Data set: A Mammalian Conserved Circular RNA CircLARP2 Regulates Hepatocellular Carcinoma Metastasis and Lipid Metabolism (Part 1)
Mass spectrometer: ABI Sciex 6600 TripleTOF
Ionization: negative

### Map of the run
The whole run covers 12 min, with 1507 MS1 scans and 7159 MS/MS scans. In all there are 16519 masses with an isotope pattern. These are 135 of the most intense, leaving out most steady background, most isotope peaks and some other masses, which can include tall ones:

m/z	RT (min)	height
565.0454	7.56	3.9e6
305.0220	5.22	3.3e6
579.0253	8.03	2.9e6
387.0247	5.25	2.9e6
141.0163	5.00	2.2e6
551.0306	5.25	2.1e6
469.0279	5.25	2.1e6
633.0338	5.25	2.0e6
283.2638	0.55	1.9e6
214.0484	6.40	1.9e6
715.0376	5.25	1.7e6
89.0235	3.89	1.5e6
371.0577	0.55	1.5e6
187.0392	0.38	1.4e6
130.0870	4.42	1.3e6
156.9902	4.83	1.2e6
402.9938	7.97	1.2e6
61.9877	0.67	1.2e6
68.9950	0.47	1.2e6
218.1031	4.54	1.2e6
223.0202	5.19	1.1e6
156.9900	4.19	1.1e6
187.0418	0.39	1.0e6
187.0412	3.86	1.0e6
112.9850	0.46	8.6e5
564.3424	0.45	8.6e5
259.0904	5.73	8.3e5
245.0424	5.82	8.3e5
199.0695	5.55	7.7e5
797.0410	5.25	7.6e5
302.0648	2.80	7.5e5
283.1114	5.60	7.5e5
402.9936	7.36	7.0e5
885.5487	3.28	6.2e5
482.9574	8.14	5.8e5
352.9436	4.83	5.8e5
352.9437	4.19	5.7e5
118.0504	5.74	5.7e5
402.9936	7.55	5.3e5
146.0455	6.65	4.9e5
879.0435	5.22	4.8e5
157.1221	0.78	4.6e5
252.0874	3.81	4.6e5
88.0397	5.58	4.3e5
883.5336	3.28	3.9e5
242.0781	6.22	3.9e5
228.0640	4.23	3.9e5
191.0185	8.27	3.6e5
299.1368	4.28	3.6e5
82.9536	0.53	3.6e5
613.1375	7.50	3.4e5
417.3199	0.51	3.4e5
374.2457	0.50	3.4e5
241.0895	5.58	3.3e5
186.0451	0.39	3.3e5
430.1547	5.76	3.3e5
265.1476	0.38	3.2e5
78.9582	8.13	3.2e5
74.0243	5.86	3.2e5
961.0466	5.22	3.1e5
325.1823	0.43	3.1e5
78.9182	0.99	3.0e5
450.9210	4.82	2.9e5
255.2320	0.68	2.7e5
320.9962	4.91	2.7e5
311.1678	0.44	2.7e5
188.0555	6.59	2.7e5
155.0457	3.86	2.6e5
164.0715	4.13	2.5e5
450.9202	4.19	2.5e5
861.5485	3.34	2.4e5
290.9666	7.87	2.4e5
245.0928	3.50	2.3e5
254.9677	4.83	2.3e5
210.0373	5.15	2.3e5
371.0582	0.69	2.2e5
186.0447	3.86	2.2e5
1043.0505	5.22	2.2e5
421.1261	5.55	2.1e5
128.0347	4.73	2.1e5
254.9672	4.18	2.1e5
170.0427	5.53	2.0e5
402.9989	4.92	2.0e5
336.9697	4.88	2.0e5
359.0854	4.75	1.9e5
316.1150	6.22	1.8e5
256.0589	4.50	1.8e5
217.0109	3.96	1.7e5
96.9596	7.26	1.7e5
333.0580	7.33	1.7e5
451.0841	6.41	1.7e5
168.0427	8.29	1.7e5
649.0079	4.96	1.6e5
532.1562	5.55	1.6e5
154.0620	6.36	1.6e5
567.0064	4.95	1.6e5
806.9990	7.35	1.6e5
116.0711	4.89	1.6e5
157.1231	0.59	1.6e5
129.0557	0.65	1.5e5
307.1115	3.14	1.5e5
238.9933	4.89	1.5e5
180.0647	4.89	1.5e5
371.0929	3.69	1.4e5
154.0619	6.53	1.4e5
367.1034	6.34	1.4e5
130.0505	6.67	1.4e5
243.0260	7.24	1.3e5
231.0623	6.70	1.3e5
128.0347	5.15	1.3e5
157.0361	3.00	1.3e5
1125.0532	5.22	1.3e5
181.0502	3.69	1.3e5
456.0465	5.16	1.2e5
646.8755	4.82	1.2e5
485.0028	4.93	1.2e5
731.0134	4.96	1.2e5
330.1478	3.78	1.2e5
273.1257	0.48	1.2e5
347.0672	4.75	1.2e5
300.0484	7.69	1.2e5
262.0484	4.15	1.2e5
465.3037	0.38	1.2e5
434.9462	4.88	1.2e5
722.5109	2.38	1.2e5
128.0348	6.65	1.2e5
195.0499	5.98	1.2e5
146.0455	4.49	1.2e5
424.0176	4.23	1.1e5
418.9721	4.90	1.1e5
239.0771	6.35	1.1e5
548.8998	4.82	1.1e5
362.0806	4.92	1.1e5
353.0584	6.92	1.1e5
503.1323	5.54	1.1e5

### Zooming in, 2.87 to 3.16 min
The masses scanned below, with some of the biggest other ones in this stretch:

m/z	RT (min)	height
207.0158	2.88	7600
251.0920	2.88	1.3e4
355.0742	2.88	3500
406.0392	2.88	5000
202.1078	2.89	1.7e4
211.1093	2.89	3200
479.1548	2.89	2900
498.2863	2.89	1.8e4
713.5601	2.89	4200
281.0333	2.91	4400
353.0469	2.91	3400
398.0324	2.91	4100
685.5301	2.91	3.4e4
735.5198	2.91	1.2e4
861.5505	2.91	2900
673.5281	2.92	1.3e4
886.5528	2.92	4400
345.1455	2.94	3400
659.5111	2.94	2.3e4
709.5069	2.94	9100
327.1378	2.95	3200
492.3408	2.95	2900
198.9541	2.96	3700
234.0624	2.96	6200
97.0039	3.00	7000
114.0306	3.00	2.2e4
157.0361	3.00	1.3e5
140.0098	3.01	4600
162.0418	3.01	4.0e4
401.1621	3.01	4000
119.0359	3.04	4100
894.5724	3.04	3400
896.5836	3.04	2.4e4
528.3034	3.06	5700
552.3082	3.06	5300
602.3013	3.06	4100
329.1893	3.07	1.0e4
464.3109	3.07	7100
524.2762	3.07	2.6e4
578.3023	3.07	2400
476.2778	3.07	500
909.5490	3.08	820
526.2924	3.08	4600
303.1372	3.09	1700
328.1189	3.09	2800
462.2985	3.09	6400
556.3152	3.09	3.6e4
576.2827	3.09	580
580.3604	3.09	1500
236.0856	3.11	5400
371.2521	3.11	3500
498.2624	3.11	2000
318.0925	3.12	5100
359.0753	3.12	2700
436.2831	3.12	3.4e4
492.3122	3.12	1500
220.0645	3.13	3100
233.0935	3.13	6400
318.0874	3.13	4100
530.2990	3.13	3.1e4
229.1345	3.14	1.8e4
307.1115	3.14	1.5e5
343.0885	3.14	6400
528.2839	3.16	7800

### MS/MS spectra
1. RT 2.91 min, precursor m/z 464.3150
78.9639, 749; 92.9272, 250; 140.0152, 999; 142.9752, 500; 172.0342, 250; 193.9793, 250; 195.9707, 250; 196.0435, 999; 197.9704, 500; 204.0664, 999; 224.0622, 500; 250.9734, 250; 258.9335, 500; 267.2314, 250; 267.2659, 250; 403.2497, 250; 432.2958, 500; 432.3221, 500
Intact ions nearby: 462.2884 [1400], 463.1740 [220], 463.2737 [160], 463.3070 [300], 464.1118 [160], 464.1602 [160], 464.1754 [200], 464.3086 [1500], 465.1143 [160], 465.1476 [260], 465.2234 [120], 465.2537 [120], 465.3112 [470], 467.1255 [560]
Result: Ion formula probably C23H47NO6P-. This scan alone may not settle the call.

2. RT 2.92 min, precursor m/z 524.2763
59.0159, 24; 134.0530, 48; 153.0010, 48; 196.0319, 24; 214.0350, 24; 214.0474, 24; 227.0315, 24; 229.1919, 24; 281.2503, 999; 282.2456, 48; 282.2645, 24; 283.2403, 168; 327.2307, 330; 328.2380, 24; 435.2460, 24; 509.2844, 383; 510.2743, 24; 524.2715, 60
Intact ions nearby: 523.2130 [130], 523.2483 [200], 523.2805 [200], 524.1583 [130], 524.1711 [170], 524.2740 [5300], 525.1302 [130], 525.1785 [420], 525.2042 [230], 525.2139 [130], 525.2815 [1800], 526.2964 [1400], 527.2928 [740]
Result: LPE 22:6, C27H44NO7P, [M-H]-; lysophosphatidylethanolamine by its class-specific fragments.
Peaks: 524.2715 = precursor; 283.2403 = C21H31-

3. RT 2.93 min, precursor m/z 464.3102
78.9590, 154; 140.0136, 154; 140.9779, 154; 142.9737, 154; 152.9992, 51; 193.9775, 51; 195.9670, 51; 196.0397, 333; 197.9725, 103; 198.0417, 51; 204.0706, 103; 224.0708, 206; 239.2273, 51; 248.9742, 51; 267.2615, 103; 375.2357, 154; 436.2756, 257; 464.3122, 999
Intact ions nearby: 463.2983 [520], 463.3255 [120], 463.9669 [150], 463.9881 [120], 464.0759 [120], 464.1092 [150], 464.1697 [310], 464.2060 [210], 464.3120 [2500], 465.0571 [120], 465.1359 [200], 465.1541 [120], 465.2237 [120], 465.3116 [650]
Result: Composition C23H47NO6P-; not identified further. This scan alone may not settle the call.

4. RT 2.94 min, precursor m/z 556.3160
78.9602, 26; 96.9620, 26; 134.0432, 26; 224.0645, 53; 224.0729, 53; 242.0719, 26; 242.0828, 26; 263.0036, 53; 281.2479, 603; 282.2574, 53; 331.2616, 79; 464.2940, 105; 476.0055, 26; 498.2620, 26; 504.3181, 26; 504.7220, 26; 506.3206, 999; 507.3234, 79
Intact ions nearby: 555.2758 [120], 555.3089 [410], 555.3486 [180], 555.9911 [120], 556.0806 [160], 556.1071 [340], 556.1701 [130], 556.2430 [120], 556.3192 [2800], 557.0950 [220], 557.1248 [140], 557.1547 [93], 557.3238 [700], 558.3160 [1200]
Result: A weak lead: LPC 18:1, C26H52NO7P, [M+Cl]-. Estimated probability 0.55.
Peaks: 281.2479 = C18H33O2-

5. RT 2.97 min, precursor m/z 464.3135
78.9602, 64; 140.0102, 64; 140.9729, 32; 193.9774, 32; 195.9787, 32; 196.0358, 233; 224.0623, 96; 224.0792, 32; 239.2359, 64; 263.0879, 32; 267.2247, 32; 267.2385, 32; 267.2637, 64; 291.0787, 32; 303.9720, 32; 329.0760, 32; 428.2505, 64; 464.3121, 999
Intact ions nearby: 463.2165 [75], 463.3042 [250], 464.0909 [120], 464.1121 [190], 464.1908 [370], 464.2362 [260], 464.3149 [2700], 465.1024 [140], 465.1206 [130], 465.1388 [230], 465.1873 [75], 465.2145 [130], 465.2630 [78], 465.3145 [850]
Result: Likely the lipid LPE O-18:1 (C23H48NO6P, [M-H]-). Estimated probability 0.75.
Peaks: 464.3121 = precursor; 239.2359 = C16H31O-; 196.0358 = C5H11NO5P-; 140.0102 = C2H7NO4P-; 78.9602 = O3P-

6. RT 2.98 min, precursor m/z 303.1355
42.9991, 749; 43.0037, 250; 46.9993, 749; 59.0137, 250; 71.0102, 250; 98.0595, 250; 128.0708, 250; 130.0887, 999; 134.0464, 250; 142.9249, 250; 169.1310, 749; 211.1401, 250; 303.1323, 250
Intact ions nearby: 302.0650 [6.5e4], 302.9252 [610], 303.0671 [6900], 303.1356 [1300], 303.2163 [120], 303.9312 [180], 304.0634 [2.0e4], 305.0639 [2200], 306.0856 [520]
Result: Composition C13H23N2O4S-; not identified further. This scan alone may not settle the call. The spectrum may be mixed.

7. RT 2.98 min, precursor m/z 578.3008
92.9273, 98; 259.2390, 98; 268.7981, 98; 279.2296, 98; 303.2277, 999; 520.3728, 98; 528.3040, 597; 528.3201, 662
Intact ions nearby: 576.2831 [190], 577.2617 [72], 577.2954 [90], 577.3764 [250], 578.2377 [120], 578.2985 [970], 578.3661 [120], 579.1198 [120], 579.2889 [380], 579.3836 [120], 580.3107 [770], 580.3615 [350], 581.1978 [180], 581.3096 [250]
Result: Appears at about the same time as scan 5, and the two masses fit one molecule, C23H48NO6P, as [M-H]- there and [M+CF3COO]- here. The ion is then C25H48F3NO8P-.

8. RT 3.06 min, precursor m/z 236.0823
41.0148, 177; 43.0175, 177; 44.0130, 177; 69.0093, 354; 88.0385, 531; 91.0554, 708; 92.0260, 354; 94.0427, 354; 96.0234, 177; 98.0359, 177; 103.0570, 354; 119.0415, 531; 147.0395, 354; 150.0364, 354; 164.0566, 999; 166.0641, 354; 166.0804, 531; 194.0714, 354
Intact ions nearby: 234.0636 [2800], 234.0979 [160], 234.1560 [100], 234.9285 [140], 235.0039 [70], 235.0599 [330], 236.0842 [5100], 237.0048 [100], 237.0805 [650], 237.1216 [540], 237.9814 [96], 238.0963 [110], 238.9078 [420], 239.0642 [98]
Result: Mass differences fit C2H2O to 194.0714. By mass alone: 91.0554 C7H7-, 69.0093 C2HN2O-, 43.0175 C2H3O-. No confident formula. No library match.

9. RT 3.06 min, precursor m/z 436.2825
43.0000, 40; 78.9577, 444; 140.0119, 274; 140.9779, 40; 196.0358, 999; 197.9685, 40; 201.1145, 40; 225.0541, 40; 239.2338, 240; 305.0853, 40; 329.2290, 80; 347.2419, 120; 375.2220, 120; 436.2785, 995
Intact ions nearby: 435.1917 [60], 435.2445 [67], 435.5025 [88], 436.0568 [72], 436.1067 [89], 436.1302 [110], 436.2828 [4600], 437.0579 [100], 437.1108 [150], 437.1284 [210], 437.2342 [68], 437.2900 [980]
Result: Likely formula C21H44NO6P ([M-H]-, ion C21H43NO6P-). Estimated probability 0.97.
Peaks: 436.2785 = precursor; 196.0358 = C5H11NO5P-; 140.0119 = C2H7NO4P-; 78.9577 = O3P-

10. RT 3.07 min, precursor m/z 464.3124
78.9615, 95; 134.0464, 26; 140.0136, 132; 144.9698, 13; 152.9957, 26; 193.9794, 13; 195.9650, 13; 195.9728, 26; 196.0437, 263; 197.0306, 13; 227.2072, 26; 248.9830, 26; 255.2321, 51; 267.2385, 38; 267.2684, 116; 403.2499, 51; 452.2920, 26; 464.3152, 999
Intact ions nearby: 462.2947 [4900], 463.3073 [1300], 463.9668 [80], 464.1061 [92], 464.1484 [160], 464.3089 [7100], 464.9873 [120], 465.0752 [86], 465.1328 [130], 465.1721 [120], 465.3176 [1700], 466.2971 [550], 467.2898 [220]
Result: Ion formula probably C23H47NO6P-. This scan alone may not settle the call.

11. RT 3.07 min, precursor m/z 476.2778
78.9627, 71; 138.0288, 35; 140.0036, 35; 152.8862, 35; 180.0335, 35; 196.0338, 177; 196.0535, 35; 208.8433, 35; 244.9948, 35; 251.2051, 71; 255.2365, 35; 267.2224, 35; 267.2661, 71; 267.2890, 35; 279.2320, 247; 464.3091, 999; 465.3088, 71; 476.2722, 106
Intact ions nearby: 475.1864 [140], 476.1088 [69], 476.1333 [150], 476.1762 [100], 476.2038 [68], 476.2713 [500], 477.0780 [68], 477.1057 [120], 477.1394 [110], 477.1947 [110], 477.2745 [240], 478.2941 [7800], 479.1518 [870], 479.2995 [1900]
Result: Ion formula probably C23H43NO7P-. Some main peaks are unassigned, so the spectrum may be mixed.

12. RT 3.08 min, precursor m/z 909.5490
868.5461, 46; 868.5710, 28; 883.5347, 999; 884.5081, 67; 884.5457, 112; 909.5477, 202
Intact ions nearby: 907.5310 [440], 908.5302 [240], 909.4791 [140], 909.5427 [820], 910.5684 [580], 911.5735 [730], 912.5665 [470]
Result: Ion formula probably C49H82O13P-. Estimated probability 0.51.
Peaks: 909.5477 = precursor; 883.5347 = C47H80O13P-

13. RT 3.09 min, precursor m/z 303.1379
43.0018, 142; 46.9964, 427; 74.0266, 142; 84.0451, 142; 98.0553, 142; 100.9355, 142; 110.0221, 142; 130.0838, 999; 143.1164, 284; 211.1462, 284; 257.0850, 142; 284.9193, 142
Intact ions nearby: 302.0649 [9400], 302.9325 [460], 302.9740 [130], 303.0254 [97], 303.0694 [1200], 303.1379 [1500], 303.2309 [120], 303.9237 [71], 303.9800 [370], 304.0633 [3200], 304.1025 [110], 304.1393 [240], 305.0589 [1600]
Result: Composition C13H23N2O4S-; not identified further. This scan alone may not settle the call. Some main peaks are unassigned, so the spectrum may be mixed. The spectrum may be mixed.

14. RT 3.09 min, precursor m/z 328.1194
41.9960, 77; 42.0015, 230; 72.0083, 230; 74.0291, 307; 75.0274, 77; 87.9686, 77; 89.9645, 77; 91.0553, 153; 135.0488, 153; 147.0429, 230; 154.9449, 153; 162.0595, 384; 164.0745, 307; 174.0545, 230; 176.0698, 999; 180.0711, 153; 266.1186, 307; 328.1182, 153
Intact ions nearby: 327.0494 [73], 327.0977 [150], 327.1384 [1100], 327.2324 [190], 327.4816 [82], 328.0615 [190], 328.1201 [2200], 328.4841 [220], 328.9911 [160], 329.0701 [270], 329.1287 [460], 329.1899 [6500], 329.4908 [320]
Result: Likely formula C18H19NO5 ([M-H]-, ion C18H18NO5-). Estimated probability 0.94.
Structure candidates for C18H19NO5 [M-H]-, most likely first: O=C(NC(Cc1ccccc1)C(=O)O)C(O)Cc1ccc(O)cc1 (in silico) (9%); O=C(NC(Cc1ccccc1)C(=O)O)C(O)Cc1cccc(O)c1 (in silico) (4%); other (87%)
Peaks: 328.1182 = precursor; 266.1186 = C17H16NO2-; 176.0698 = C10H10NO2-; 174.0545 = C10H8NO2-; 91.0553 = C7H7-; 72.0083 = C2H2NO2-

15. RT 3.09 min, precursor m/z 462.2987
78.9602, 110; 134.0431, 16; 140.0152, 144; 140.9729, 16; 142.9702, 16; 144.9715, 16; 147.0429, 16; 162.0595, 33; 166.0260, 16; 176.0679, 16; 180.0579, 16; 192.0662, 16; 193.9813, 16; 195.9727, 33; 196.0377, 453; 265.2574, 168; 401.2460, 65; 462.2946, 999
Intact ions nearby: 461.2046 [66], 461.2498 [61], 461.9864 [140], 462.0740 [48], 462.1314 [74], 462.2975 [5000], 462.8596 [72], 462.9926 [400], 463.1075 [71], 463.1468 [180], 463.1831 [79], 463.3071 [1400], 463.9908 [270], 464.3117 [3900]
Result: Composition C23H45NO6P-; not identified further. Estimated probability 0.99.
Peaks: 462.2946 = precursor; 401.2460 = C21H38O5P-; 196.0377 = C5H11NO5P-; 78.9602 = O3P-

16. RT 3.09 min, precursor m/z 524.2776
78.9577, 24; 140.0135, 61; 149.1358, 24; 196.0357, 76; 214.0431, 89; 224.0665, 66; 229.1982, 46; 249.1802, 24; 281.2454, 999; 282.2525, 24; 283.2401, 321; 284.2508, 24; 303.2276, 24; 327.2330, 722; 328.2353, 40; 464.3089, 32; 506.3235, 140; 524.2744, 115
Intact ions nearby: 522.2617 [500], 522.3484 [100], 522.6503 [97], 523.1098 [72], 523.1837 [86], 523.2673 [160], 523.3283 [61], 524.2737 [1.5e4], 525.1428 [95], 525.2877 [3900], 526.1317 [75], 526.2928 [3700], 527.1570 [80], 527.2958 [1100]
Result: Fragments are those of a lysophosphatidylethanolamine. Mass fits LPE 22:6, C27H44NO7P, as [M-H]-.
Peaks: 524.2744 = precursor; 327.2330 = C22H31O2-; 283.2401 = C21H31-; 281.2454 = C18H33O2-; 224.0665 = C7H15NO5P-; 196.0357 = C5H11NO5P-

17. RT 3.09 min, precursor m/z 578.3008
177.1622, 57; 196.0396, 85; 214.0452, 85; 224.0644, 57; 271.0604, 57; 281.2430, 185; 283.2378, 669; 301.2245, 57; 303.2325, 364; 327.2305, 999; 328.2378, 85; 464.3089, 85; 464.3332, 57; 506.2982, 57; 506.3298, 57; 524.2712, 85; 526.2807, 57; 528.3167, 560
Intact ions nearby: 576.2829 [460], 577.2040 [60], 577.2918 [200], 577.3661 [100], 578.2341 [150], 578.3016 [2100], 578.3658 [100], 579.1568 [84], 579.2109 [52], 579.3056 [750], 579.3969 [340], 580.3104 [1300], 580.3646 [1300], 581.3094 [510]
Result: Appears at about the same time as scan 5, and together they fit one molecule, C23H48NO6P, as [M-H]- there and [M+CF3COO]- here. That would make the ion C25H48F3NO8P-.

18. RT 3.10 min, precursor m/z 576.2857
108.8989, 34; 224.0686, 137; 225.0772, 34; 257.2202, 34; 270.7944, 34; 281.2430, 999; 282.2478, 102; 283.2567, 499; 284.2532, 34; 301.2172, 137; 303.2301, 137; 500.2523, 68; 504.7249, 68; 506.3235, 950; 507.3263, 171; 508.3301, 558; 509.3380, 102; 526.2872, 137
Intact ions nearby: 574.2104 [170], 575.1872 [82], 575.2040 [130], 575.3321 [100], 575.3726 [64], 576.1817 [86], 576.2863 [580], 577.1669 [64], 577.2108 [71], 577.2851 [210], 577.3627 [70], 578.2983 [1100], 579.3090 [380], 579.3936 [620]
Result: Ion formula probably C25H46F3NO8P-. Another ion of the same compound would help confirm this.

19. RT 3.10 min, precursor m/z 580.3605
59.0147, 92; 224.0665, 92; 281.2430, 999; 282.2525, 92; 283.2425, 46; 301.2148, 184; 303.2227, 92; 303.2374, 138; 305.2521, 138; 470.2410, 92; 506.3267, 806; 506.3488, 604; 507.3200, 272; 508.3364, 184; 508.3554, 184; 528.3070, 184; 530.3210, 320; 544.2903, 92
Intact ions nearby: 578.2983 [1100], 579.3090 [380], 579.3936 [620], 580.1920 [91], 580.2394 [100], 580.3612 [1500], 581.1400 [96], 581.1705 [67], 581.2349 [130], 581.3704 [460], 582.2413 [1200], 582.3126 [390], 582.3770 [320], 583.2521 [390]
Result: Appears at about the same time as scan 4, and together they fit one molecule, C26H52NO7P, as [M+Cl]- there and [M+CH3COO]- here. That would make the ion C28H55NO9P-.

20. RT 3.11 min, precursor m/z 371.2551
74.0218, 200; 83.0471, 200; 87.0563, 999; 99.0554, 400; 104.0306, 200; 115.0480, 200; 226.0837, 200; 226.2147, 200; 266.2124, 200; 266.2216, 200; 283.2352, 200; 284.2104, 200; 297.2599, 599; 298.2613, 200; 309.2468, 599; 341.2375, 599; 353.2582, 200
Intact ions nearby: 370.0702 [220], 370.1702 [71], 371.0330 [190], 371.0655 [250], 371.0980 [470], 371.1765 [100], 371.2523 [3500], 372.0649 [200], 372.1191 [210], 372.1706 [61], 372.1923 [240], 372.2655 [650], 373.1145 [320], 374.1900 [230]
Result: Composition C19H35N2O5-; not identified further. This scan alone may not settle the call.

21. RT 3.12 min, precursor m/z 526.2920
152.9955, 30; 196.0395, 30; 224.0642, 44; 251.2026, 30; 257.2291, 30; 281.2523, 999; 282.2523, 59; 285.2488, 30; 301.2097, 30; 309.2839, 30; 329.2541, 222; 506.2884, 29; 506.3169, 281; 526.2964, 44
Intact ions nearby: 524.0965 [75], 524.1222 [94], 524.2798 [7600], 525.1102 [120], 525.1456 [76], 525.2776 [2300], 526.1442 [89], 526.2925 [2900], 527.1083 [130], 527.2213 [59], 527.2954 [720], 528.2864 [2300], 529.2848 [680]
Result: Ion formula probably C25H46NNaO7P-. Another ion of the same compound would help confirm this. Some main peaks are unassigned, so the spectrum may be mixed.

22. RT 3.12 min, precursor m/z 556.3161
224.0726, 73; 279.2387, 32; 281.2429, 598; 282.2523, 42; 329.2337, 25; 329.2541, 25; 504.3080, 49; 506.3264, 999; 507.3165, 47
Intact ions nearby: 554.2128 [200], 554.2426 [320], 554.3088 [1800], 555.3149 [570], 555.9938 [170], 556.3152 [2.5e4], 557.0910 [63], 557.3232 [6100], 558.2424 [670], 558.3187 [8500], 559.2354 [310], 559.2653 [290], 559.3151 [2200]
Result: Composition C26H52ClNO7P-; not identified further.

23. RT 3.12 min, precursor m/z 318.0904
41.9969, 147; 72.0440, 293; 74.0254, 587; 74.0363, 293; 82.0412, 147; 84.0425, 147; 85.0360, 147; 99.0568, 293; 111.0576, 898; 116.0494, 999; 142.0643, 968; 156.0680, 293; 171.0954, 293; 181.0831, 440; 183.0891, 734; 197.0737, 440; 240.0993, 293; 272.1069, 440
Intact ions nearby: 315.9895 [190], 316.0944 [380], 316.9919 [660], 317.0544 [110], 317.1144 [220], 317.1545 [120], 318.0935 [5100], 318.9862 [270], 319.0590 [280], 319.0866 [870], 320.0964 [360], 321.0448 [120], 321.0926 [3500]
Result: By mass alone: 99.0568 C4H7N2O-, 74.0254 C2H4NO2-, 72.0440 C3H6NO-. Often a marker: 74.0254 (glycinate); isomers are possible. No confident formula. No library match.

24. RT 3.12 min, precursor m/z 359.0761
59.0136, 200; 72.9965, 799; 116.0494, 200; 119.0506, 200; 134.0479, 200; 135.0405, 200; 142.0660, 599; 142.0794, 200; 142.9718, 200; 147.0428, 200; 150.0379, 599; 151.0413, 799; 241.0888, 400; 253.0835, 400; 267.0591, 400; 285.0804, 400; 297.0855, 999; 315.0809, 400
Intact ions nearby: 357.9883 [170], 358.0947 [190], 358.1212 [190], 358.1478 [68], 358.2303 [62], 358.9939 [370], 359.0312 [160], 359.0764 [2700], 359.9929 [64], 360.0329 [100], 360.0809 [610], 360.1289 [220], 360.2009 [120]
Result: Ion formula probably C18H15O8-. This scan alone may not settle the call. Some main peaks are unassigned, so the spectrum may be mixed.

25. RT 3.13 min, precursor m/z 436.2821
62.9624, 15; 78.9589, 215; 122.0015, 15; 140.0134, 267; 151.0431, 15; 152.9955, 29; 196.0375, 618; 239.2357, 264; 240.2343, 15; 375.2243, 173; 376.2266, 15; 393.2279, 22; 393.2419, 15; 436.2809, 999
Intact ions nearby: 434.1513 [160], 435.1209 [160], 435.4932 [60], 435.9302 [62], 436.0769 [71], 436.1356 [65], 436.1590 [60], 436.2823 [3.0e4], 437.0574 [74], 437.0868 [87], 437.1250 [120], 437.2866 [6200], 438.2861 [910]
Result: Composition C21H43NO6P-; not identified further. Estimated probability 1.00.
Peaks: 436.2809 = precursor; 239.2357 = C16H31O-; 196.0375 = C5H11NO5P-; 152.9955 = C3H6O5P-; 78.9589 = O3P-

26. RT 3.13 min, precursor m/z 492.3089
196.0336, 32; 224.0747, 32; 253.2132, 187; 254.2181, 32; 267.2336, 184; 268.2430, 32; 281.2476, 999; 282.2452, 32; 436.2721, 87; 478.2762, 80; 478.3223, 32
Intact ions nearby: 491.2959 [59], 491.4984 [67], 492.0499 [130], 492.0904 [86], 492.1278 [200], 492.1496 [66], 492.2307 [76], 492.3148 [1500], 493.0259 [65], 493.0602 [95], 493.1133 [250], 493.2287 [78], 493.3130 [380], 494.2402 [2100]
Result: Ion formula probably C24H47NO7P-. Estimated probability 0.57. Class: Glycerophospholipids.
Peaks: 281.2476 = C18H33O2-; 267.2336 = C17H31O2-

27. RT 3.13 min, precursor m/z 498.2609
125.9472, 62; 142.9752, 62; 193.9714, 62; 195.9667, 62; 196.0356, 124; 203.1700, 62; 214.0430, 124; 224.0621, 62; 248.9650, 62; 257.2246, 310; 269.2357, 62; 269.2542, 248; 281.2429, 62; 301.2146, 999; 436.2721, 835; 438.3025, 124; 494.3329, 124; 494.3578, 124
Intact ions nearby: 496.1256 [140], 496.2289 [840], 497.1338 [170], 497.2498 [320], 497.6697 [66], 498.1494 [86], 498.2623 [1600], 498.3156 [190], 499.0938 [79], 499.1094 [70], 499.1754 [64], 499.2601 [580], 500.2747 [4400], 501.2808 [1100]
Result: Lipid: LPE 20:5 (C25H42NO7P, [M-H]-).
Peaks: 301.2146 = C20H29O2-; 257.2246 = C19H29-; 196.0356 = C5H11NO5P-; 142.9752 = CH4O6P-

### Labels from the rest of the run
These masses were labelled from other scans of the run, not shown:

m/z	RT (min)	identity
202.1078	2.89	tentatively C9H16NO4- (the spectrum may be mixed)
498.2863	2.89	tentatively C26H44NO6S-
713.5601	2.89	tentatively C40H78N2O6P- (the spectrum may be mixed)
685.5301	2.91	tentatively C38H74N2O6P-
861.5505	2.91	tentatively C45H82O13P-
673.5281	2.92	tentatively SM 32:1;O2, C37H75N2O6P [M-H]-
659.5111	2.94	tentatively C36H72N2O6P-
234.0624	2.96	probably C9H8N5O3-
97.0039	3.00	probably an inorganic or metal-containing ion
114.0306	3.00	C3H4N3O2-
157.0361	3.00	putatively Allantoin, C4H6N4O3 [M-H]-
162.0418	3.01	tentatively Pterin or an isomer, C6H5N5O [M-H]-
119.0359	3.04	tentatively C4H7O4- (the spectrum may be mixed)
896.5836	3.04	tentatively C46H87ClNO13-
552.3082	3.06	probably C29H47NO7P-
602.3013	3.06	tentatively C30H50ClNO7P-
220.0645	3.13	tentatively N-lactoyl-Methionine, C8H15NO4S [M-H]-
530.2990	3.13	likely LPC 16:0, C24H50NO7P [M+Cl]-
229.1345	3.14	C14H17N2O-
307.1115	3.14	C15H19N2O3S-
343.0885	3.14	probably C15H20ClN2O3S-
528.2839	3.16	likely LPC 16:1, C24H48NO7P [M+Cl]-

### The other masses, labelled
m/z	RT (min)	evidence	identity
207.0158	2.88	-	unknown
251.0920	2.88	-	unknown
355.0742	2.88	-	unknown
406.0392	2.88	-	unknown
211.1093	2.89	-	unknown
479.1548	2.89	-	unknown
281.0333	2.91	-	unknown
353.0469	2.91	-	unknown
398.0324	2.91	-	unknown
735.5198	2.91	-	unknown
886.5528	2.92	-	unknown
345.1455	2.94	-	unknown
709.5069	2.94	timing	probably [M+Cl]- of the molecule that gives 673.5281 (tentatively SM 32:1;O2)
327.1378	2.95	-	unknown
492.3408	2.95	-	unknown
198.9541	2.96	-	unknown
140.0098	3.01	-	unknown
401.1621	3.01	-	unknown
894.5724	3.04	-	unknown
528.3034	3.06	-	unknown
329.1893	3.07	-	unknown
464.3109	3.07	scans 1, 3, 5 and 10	likely LPE O-18:1, C23H48NO6P [M-H]-
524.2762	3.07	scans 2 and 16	LPE 22:6, C27H44NO7P [M-H]-
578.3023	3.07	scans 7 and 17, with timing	probably [M+CF3COO]- of the molecule that gives 464.3109 (likely LPE O-18:1)
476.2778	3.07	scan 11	tentatively C23H43NO7P- (the spectrum may be mixed)
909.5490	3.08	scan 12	tentatively C49H82O13P-
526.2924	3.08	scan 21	tentatively C25H46NNaO7P- (the spectrum may be mixed)
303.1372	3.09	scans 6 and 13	probably C13H23N2O4S- (the spectrum may be mixed)
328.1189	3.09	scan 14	probably C18H19NO5 [M-H]-
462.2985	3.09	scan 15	C23H45NO6P-
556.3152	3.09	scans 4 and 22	tentatively LPC 18:1, C26H52NO7P [M+Cl]-
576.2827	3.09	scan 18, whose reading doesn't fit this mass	unknown
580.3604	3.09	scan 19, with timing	probably [M+CH3COO]- of the molecule that gives 556.3152 (tentatively LPC 18:1)
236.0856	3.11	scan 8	unknown
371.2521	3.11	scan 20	probably C19H35N2O5-
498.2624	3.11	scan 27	LPE 20:5, C25H42NO7P [M-H]-
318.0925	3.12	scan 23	unknown
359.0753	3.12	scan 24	tentatively C18H15O8- (the spectrum may be mixed)
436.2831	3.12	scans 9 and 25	probably C21H44NO6P [M-H]-
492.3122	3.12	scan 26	tentatively C24H47NO7P-
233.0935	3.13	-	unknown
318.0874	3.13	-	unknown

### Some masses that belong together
- At 2.92 min, 2 masses probably come from one molecule, tentatively SM 32:1;O2 (C37H75N2O6P): 673.5281 [M-H]- and 709.5069 [M+Cl]-.
- At 3.07 min, 2 masses probably come from one molecule, likely LPE O-18:1 (C23H48NO6P): 464.3109 [M-H]- and 578.3023 [M+CF3COO]-.
- At 3.09 min, 2 masses probably come from one molecule, tentatively LPC 18:1 (C26H52NO7P): 556.3152 [M+Cl]- and 580.3604 [M+CH3COO]-.